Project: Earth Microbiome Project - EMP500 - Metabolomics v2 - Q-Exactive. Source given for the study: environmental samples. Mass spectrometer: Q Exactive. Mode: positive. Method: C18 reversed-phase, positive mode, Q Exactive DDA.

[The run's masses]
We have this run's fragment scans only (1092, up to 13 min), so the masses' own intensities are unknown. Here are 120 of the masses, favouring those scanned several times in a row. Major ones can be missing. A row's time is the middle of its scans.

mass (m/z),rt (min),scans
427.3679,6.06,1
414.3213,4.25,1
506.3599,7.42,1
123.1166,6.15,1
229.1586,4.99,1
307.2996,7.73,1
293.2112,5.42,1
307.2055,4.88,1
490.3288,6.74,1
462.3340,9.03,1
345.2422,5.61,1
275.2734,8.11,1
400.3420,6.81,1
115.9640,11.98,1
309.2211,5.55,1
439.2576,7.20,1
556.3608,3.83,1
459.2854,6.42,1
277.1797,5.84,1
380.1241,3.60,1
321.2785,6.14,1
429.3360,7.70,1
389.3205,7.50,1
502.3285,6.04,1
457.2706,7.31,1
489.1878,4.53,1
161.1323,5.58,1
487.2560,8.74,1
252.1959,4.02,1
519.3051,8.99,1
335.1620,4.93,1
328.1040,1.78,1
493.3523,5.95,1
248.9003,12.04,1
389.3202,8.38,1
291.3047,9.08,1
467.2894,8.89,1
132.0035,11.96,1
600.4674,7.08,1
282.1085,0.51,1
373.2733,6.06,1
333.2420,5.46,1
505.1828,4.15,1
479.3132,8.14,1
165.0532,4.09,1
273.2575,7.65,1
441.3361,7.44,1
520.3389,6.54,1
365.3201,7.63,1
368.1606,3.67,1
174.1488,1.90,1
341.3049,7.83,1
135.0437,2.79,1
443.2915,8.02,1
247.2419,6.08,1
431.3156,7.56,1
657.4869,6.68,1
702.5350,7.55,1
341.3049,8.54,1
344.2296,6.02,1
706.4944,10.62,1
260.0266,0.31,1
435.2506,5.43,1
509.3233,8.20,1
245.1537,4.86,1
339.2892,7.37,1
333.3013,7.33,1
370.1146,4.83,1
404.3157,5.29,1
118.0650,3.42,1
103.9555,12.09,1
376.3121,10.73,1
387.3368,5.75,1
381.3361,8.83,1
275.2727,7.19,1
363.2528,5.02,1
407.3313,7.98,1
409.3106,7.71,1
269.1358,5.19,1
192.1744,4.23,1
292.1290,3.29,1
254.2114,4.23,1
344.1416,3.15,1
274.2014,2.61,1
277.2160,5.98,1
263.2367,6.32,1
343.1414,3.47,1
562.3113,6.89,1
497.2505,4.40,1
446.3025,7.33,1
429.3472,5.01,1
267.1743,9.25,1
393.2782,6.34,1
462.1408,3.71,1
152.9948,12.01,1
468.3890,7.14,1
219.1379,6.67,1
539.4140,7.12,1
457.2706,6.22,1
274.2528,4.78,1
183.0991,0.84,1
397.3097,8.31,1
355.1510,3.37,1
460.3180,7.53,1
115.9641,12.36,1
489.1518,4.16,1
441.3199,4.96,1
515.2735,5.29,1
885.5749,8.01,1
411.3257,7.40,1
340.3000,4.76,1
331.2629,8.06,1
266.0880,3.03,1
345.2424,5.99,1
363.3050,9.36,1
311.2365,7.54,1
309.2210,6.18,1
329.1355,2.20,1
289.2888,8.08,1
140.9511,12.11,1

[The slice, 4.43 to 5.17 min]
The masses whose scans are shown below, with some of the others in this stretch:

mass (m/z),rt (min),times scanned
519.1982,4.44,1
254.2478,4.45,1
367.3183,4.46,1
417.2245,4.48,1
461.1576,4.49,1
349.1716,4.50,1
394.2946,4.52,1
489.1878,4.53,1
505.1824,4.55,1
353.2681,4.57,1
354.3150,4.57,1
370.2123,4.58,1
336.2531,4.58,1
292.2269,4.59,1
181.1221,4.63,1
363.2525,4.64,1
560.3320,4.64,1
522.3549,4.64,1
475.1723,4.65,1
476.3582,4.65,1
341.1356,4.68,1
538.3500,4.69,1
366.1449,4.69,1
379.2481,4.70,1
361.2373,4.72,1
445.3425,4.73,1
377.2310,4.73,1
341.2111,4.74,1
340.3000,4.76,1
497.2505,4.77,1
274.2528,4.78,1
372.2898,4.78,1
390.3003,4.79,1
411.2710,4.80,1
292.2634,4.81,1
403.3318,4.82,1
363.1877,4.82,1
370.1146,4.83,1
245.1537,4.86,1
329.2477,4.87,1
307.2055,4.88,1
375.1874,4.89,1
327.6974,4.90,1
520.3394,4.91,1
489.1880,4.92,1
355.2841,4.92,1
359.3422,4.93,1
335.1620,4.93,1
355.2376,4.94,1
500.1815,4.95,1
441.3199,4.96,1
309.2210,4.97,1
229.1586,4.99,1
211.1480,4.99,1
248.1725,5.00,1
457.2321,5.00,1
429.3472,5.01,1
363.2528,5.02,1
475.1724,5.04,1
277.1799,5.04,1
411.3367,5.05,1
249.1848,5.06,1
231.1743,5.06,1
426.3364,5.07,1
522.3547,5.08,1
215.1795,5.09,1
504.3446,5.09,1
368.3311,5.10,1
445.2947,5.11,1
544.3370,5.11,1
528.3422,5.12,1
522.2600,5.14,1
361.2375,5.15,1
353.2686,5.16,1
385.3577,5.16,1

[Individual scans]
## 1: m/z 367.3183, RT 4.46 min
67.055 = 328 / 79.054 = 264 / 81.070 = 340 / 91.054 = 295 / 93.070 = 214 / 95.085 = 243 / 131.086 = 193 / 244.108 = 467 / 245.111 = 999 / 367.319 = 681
By mass alone: 131.086 C10H11+, 95.085 C7H11+, 93.070 C7H9+, 91.054 C7H7+, 81.070 C6H9+, 79.054 C6H7+, 67.055 C5H7+. Commonly read as 91.054 (benzyl or tropylium), though other structures fit.

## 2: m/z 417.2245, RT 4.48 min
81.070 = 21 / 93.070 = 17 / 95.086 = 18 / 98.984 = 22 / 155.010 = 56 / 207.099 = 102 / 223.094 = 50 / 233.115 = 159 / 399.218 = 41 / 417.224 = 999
Tentative composition C22H34NaO6+. Estimated probability 0.80.
Annotated peaks:
  81.070 C6H9+
  93.070 C7H9+
  95.086 C7H11+
  207.099 C10H16NaO3+
  223.094 C10H16NaO4+
  233.115 C12H18NaO3+
  417.224 C22H34NaO6+ precursor

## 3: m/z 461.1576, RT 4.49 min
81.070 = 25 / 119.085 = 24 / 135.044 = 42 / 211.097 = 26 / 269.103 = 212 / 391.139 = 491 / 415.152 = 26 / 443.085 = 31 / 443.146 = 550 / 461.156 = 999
No confident match or formula.

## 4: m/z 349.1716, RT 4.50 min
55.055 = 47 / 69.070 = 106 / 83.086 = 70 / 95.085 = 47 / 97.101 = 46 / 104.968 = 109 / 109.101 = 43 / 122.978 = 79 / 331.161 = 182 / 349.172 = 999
Losses from the precursor: H2O to 331.161. By mass alone: 109.101 C8H13+, 97.101 C7H13+, 95.085 C7H11+, 83.086 C6H11+, 69.070 C5H9+.

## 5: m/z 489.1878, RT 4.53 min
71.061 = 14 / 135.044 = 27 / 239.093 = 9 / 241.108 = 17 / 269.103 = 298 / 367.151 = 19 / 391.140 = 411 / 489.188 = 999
Unknown.

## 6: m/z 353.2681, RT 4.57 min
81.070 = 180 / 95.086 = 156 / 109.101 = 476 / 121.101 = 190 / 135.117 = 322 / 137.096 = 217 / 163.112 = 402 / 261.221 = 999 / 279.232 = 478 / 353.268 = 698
A weak lead: MG 18:3, C21H36O4, [M+H]+. Estimated probability 0.56.
Annotated peaks:
  81.070 C6H9+
  95.086 C7H11+
  109.101 C8H13+
  135.117 C10H15+
  137.096 C9H13O+
  163.112 C11H15O+
  261.221 C18H29O+ (loss of C3H8O3)
  279.232 C18H31O2+ (loss of C3H6O2)
  353.268 C21H37O4+ precursor

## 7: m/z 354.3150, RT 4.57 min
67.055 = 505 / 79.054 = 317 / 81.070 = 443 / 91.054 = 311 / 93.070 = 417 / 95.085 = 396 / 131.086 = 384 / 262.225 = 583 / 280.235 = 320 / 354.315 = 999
By mass alone: 131.086 C10H11+, 95.085 C7H11+, 93.070 C7H9+, 91.054 C7H7+, 81.070 C6H9+, 79.054 C6H7+, 67.055 C5H7+. Commonly read as 91.054 (benzyl or tropylium), though other structures fit.

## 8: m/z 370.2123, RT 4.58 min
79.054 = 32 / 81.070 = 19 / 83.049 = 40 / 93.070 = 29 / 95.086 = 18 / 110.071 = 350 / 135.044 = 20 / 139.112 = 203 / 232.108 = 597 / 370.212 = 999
Tentative composition C21H28N3O3+. Estimated probability 0.84.
Annotated peaks:
  79.054 C6H7+
  83.049 C5H7O+
  93.070 C7H9+
  110.071 C5H8N3+
  139.112 C9H15O+
  232.108 C12H14N3O2+
  370.212 C21H28N3O3+ precursor

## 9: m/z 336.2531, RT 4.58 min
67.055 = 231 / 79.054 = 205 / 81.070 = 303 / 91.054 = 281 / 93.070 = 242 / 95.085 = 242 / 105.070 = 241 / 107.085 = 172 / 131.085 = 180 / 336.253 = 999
Composition C20H34NO3+; not identified further. Estimated probability 1.00.
Annotated peaks:
  67.055 C5H7+
  79.054 C6H7+
  81.070 C6H9+
  91.054 C7H7+
  93.070 C7H9+
  95.085 C7H11+
  105.070 C8H9+
  107.085 C8H11+
  131.085 C10H11+
  336.253 C20H34NO3+ precursor

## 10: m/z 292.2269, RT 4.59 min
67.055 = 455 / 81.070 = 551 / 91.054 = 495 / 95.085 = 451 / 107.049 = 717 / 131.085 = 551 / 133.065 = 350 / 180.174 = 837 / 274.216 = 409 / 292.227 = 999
Composition C18H30NO2+; not identified further. Estimated probability 0.99.
Annotated peaks:
  67.055 C5H7+
  81.070 C6H9+
  91.054 C7H7+
  95.085 C7H11+
  107.049 C7H7O+
  131.085 C10H11+
  133.065 C9H9O+
  180.174 C12H22N+
  274.216 C18H28NO+ (loss of H2O)
  292.227 C18H30NO2+ precursor

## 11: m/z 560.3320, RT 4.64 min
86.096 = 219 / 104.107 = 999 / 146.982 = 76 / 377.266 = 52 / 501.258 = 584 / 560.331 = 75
Likely the lipid LPC 18:1;O (C26H52NO8P, [M+Na]+). Estimated probability 0.88.
Annotated peaks:
  86.096 C5H12N+
  104.107 C5H14NO+
  146.982 C2H5NaO4P+
  377.266 C21H38NaO4+
  501.258 C23H43NaO8P+ (loss of C3H9N)
  560.331 C26H52NNaO8P+ precursor

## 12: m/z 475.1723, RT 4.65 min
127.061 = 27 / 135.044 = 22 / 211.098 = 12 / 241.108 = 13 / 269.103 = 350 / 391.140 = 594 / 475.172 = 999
Unknown.

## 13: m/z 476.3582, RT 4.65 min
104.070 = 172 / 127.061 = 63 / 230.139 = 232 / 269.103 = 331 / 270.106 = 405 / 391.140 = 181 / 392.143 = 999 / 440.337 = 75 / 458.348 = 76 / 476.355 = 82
By mass alone: 104.070 C4H10NO2+.

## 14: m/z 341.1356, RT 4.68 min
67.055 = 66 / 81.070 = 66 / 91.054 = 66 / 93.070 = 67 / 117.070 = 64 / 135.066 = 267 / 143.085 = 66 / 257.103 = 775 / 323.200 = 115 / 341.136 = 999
By mass alone: 143.085 C11H11+, 135.066 C6H7N4+, 117.070 C9H9+, 93.070 C7H9+, 91.054 C7H7+, 81.070 C6H9+, 67.055 C5H7+. Ranked ion formulas (unconfirmed): C16H17N6O3+, score 0.38.

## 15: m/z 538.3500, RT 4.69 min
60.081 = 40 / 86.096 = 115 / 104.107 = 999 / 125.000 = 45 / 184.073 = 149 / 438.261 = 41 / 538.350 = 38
Comes out with scan 11, and together they fit one molecule, C26H52NO8P, as [M+Na]+ there and [M+H]+ here. Likely the lipid LPC 18:1;O (C26H52NO8P, [M+H]+). Estimated probability 0.90.
Annotated peaks:
  86.096 C5H12N+
  104.107 C5H14NO+
  125.000 C2H6O4P+
  184.073 C5H15NO4P+
  438.261 C20H41NO7P+
  538.350 C26H53NO8P+ precursor

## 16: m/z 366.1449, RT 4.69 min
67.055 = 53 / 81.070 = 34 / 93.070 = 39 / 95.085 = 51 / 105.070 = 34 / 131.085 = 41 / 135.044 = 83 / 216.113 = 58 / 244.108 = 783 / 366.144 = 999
[M+H]+ of C20H19N3O4; best candidate, uncertain: Leucettamine A, Cn1c(Cc2ccc3c(c2)OCO3)c(Cc2ccc3c(c2)OCO3)[nH]c1=N. Estimated probability 0.62.
Ranked candidates for C20H19N3O4 [M+H]+:
  Leucettamine A, Cn1c(Cc2ccc3c(c2)OCO3)c(Cc2ccc3c(c2)OCO3)[nH]c1=N: 0.62
  none of these: 0.38
Annotated peaks:
  67.055 C5H7+
  81.070 C6H9+
  93.070 C7H9+
  95.085 C7H11+
  105.070 C8H9+
  131.085 C10H11+
  135.044 C8H7O2+
  216.113 C12H14N3O+
  244.108 C13H14N3O2+
  366.144 C20H20N3O4+ precursor

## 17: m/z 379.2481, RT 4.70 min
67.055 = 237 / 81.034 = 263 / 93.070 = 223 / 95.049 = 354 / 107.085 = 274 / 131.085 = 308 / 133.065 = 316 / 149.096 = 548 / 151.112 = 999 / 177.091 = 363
Likely formula C22H34O5 ([M+H]+, ion C22H35O5+). Estimated probability 0.78.
Annotated peaks:
  67.055 C5H7+
  81.034 C5H5O+
  93.070 C7H9+
  95.049 C6H7O+
  107.085 C8H11+
  131.085 C10H11+
  133.065 C9H9O+
  149.096 C10H13O+
  151.112 C10H15O+
  177.091 C11H13O2+

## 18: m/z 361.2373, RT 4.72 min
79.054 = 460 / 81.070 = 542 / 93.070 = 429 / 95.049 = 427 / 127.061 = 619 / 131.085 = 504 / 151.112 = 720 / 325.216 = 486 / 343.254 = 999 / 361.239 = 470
Tentative composition C22H33O4+. Estimated probability 0.83.
Annotated peaks:
  79.054 C6H7+
  81.070 C6H9+
  93.070 C7H9+
  95.049 C6H7O+
  131.085 C10H11+
  151.112 C10H15O+
  325.216 C22H29O2+ (loss of 2 H2O)
  361.239 C22H33O4+ precursor

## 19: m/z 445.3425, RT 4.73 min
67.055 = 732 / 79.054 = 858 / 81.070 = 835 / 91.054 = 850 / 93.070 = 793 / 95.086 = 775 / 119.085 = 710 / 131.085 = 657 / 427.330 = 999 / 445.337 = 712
By mass alone: 131.085 C10H11+, 119.085 C9H11+, 95.086 C7H11+, 93.070 C7H9+, 91.054 C7H7+, 81.070 C6H9+, 79.054 C6H7+, 67.055 C5H7+. Commonly read as 91.054 (benzyl or tropylium), though other structures fit.

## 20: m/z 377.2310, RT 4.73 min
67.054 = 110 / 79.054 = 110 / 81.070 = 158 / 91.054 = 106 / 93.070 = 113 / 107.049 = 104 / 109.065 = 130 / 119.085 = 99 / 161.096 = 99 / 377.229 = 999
By mass alone: 119.085 C9H11+, 109.065 C7H9O+, 107.049 C7H7O+, 93.070 C7H9+, 91.054 C7H7+, 81.070 C6H9+, 79.054 C6H7+, 67.054 C5H7+. Commonly read as 91.054 (benzyl or tropylium), though other structures fit.

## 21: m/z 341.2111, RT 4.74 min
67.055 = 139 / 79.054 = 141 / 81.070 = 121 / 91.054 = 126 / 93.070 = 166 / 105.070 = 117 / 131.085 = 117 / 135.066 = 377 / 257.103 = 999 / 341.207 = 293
Composition C22H29O3+; not identified further.

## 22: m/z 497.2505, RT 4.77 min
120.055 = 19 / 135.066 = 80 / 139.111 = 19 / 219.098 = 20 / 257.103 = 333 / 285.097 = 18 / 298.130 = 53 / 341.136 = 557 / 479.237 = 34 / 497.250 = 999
A weak lead: LPG 16:2;O, C22H41O10P, [M+H]+. A better scan would help confirm this. Estimated probability 0.72.
Annotated peaks:
  341.136 C13H26O8P+
  497.250 C22H42O10P+ precursor

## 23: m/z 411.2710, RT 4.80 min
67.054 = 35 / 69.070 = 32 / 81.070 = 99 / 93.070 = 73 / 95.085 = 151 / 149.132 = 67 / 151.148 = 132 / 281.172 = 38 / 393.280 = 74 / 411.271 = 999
By mass alone: 151.148 C11H19+, 149.132 C11H17+, 95.085 C7H11+, 93.070 C7H9+, 81.070 C6H9+, 69.070 C5H9+, 67.054 C5H7+. Ranked ion formulas (unconfirmed): C21H40NaO6+, score 0.09.

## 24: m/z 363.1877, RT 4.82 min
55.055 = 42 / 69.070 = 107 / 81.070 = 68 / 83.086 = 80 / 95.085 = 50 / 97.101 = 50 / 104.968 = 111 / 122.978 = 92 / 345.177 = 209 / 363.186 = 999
Losses from the precursor: H2O to 345.177. By mass alone: 97.101 C7H13+, 95.085 C7H11+, 83.086 C6H11+, 81.070 C6H9+, 69.070 C5H9+.

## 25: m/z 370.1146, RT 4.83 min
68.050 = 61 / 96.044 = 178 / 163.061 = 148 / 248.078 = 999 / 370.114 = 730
By mass alone: 96.044 C5H6NO+, 68.050 C4H6N+.

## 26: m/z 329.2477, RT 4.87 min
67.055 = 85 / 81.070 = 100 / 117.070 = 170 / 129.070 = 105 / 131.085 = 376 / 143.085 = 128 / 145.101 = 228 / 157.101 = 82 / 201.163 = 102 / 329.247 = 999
Likely the lipid FA 22:5;O (C22H34O3, [M+H-H2O]+). Estimated probability 0.82.
Annotated peaks:
  67.055 C5H7+
  81.070 C6H9+
  117.070 C9H9+
  129.070 C10H9+
  131.085 C10H11+
  143.085 C11H11+
  145.101 C11H13+
  157.101 C12H13+
  201.163 C15H21+
  329.247 C22H33O2+ precursor

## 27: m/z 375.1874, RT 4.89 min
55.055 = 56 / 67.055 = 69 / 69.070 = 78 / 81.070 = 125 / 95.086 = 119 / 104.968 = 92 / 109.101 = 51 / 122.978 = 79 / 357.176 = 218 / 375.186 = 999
Losses from the precursor: H2O to 357.176. Ranked ion formulas (unconfirmed): C24H24FN2O+, score 0.60; C15H27N4O7+, score 0.40. Top candidate: [M+H]+ of C24H23FN2O. Assuming C24H24FN2O+: peaks explained: 357.176 C24H22FN2+, 109.101 C8H13+, 95.086 C7H11+, 81.070 C6H9+, 69.070 C5H9+, 67.055 C5H7+, 55.055 C4H7+.

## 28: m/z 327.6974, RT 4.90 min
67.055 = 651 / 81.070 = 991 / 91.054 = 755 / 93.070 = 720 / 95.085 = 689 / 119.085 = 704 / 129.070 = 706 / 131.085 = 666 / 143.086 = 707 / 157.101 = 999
By mass alone: 119.085 C9H11+, 95.085 C7H11+, 93.070 C7H9+, 91.054 C7H7+, 81.070 C6H9+, 67.055 C5H7+. Commonly read as 91.054 (benzyl or tropylium), though other structures fit.

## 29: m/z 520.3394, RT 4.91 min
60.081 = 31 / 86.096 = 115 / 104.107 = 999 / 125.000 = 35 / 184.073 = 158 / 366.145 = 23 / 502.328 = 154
A weak lead: LPC 18:2, C26H50NO7P, [M+H]+. Estimated probability 0.58.
Annotated peaks:
  86.096 C5H12N+
  104.107 C5H14NO+
  184.073 C5H15NO4P+
  502.328 C26H49NO6P+ (loss of H2O)

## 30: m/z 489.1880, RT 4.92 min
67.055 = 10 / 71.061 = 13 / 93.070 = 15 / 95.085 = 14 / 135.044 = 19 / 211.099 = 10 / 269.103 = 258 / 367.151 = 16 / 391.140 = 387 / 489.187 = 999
No confident match or formula.

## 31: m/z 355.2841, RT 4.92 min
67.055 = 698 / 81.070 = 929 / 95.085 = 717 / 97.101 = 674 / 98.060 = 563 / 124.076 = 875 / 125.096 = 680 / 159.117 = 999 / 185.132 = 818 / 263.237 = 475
Likely formula C21H38O4 ([M+H]+, ion C21H39O4+). Estimated probability 0.76.
Annotated peaks:
  67.055 C5H7+
  81.070 C6H9+
  95.085 C7H11+
  97.101 C7H13+
  125.096 C8H13O+
  159.117 C12H15+
  185.132 C14H17+
  263.237 C18H31O+ (loss of C3H8O3)

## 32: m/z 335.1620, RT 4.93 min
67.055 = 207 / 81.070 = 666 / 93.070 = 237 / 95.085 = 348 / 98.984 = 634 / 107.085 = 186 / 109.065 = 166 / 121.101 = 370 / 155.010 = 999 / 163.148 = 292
Tentative composition C20H24NaO3+. This ion alone may not settle the call. Estimated probability 0.59.
Annotated peaks:
  67.055 C5H7+
  81.070 C6H9+
  93.070 C7H9+
  95.085 C7H11+
  107.085 C8H11+
  109.065 C7H9O+
  163.148 C12H19+

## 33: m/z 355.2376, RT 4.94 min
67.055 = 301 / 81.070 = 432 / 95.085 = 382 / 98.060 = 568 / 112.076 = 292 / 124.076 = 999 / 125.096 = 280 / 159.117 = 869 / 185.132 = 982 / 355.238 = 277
Tentative composition C22H31N2O2+. A better scan would help confirm this. Estimated probability 0.81.
Annotated peaks:
  67.055 C5H7+
  81.070 C6H9+
  95.085 C7H11+
  98.060 C5H8NO+
  112.076 C6H10NO+
  124.076 C7H10NO+
  125.096 C8H13O+
  159.117 C12H15+
  185.132 C14H17+
  355.238 C22H31N2O2+ precursor

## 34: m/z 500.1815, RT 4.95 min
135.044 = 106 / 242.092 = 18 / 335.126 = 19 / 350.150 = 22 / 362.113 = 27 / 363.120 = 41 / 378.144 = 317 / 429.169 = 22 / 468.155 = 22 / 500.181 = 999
Tentative composition C28H26N3O6+. Estimated probability 0.70.
Annotated peaks:
  135.044 C8H7O2+
  242.092 C13H12N3O2+
  350.150 C20H20N3O3+
  362.113 C20H16N3O4+
  363.120 C20H17N3O4+•
  378.144 C21H20N3O4+
  429.169 C27H25O5+ (loss of CHN3O)
  468.155 C27H22N3O5+ (loss of CH4O)
  500.181 C28H26N3O6+ precursor

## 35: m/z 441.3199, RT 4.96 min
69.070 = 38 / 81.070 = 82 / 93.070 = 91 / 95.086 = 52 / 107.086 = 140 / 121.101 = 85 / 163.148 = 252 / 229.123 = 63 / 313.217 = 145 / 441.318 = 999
Tentative composition C25H45O6+. This ion alone may not settle the call. Estimated probability 0.63.
Annotated peaks:
  69.070 C5H9+
  81.070 C6H9+
  93.070 C7H9+
  95.086 C7H11+
  107.086 C8H11+
  163.148 C12H19+
  441.318 C25H45O6+ precursor

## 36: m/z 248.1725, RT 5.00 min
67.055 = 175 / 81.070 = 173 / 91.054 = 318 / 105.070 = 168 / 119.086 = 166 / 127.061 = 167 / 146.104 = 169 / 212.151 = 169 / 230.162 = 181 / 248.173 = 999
Losses from the precursor: H2O to 230.162, 2 H2O to 212.151. By mass alone: 81.070 C6H9+, 67.055 C5H7+.

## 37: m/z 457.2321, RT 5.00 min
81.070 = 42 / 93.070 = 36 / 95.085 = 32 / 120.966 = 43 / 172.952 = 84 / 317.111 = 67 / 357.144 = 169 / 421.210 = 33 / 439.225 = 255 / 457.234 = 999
By mass alone: 95.085 C7H11+, 93.070 C7H9+, 81.070 C6H9+.

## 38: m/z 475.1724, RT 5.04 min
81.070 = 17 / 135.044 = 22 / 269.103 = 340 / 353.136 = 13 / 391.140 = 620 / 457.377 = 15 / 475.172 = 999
No confident match or formula.

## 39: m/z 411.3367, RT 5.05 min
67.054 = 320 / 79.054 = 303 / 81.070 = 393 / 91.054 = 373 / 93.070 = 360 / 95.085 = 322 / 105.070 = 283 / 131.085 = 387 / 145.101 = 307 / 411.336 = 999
Ranked ion formulas (unconfirmed): C27H43N2O+, score 0.73. Top candidate: [M+H]+ of C27H42N2O. Assuming C27H43N2O+: assigned product ions: 145.101 C11H13+, 131.085 C10H11+, 105.070 C8H9+, 95.085 C7H11+, 93.070 C7H9+, 91.054 C7H7+, 81.070 C6H9+, 79.054 C6H7+, 67.054 C5H7+.

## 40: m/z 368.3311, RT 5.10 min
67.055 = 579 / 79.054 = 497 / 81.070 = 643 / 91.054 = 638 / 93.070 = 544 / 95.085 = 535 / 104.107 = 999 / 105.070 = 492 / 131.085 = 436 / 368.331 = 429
Tentative composition C26H42N+. Estimated probability 0.68.
Ranked candidates for C26H41N [M+H]+:
  CCC=CCC=CCC=CCC=CCC=CCC=CCC=CCCCCN (in silico): 0.19
  none of these: 0.81
Annotated peaks:
  67.055 C5H7+
  79.054 C6H7+
  81.070 C6H9+
  91.054 C7H7+
  93.070 C7H9+
  95.085 C7H11+
  105.070 C8H9+
  131.085 C10H11+
  368.331 C26H42N+ precursor

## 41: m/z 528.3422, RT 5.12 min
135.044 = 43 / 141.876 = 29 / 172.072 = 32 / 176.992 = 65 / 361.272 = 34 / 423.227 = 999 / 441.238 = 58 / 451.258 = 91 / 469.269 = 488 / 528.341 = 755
Tentative composition C26H52NNaO6P+.

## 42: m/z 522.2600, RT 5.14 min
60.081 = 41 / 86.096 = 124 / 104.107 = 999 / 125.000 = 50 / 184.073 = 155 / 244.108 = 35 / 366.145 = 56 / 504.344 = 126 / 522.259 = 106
By mass alone: 104.107 C5H14NO+, 86.096 C5H12N+. Commonly read as 104.107 (choline), though other structures fit. Ranked ion formulas (unconfirmed): C29H36N3O6+, score 0.21.

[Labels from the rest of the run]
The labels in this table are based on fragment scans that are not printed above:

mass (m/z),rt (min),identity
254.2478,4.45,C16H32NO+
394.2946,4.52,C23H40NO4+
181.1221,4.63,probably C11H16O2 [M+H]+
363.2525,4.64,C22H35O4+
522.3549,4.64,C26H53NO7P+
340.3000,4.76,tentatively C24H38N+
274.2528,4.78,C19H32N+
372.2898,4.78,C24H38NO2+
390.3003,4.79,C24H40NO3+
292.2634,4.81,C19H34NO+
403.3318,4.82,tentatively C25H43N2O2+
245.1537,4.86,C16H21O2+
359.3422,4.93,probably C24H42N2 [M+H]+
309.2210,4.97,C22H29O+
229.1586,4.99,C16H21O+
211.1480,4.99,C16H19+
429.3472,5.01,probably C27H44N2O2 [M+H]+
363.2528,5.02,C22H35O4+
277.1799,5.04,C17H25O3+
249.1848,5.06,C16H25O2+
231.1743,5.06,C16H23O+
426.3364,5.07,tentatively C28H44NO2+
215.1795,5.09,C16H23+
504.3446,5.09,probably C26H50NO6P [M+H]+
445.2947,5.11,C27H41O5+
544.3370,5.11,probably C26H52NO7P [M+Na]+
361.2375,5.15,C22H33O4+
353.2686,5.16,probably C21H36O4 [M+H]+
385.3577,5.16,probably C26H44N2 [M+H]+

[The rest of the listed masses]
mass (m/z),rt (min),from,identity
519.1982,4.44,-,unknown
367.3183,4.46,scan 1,unknown
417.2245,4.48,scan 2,tentatively C22H34NaO6+
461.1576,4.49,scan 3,unknown
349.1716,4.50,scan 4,unknown
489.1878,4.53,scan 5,unknown
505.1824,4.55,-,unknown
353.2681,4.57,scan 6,"tentatively MG 18:3, C21H36O4 [M+H]+"
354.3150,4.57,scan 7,unknown
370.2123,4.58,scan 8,tentatively C21H28N3O3+
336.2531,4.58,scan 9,C20H34NO3+
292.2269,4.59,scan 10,C18H30NO2+
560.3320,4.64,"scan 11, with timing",probably [M+Na]+ of the molecule that gives 538.3500 (likely LPC 18:1;O)
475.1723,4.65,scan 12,unknown
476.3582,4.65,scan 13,unknown
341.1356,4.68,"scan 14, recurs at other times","unknown (perhaps background, or a peak's tail)"
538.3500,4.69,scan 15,"likely LPC 18:1;O, C26H52NO8P [M+H]+"
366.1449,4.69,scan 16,"tentatively Leucettamine A, C20H19N3O4 [M+H]+"
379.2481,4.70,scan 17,probably C22H34O5 [M+H]+
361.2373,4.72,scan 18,tentatively C22H33O4+
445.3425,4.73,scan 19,unknown
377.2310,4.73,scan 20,unknown
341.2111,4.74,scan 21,probably C22H29O3+
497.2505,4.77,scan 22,"tentatively LPG 16:2;O, C22H41O10P [M+H]+"
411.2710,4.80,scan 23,unknown
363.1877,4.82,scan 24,unknown
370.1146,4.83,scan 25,unknown
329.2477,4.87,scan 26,"likely FA 22:5;O, C22H34O3 [M+H-H2O]+"
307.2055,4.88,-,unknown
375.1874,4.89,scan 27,unknown
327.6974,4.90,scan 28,unknown
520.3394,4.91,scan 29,"tentatively LPC 18:2, C26H50NO7P [M+H]+"
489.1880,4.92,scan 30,unknown
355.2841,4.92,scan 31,probably C21H38O4 [M+H]+
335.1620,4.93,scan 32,tentatively C20H24NaO3+
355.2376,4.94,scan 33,tentatively C22H31N2O2+
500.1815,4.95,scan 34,tentatively C28H26N3O6+
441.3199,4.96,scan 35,tentatively C25H45O6+
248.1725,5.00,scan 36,unknown
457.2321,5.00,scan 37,unknown
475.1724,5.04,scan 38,unknown
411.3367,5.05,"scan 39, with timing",probably [M+H-H2O]+ of the molecule that gives 429.3472 (C27H44N2O2)
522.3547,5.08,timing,probably [M+H]+ of the molecule that gives 544.3370 (C26H52NO7P)
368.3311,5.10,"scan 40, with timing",probably [M+H-NH3]+ of the molecule that gives 385.3577 (C26H44N2)
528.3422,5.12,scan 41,tentatively C26H52NNaO6P+
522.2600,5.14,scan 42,unknown

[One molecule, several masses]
- At 4.69 min, 2 masses probably come from one molecule, likely LPC 18:1;O (C26H52NO8P): 538.3500 [M+H]+ and 560.3320 [M+Na]+.
- At 5.01 min, 2 masses probably come from one molecule, C27H44N2O2: 429.3472 [M+H]+ and 411.3367 [M+H-H2O]+.
- At 5.11 min, 2 masses probably come from one molecule, C26H52NO7P: 544.3370 [M+Na]+ and 522.3547 [M+H]+.
- At 5.16 min, 2 masses probably come from one molecule, C26H44N2: 385.3577 [M+H]+ and 368.3311 [M+H-NH3]+.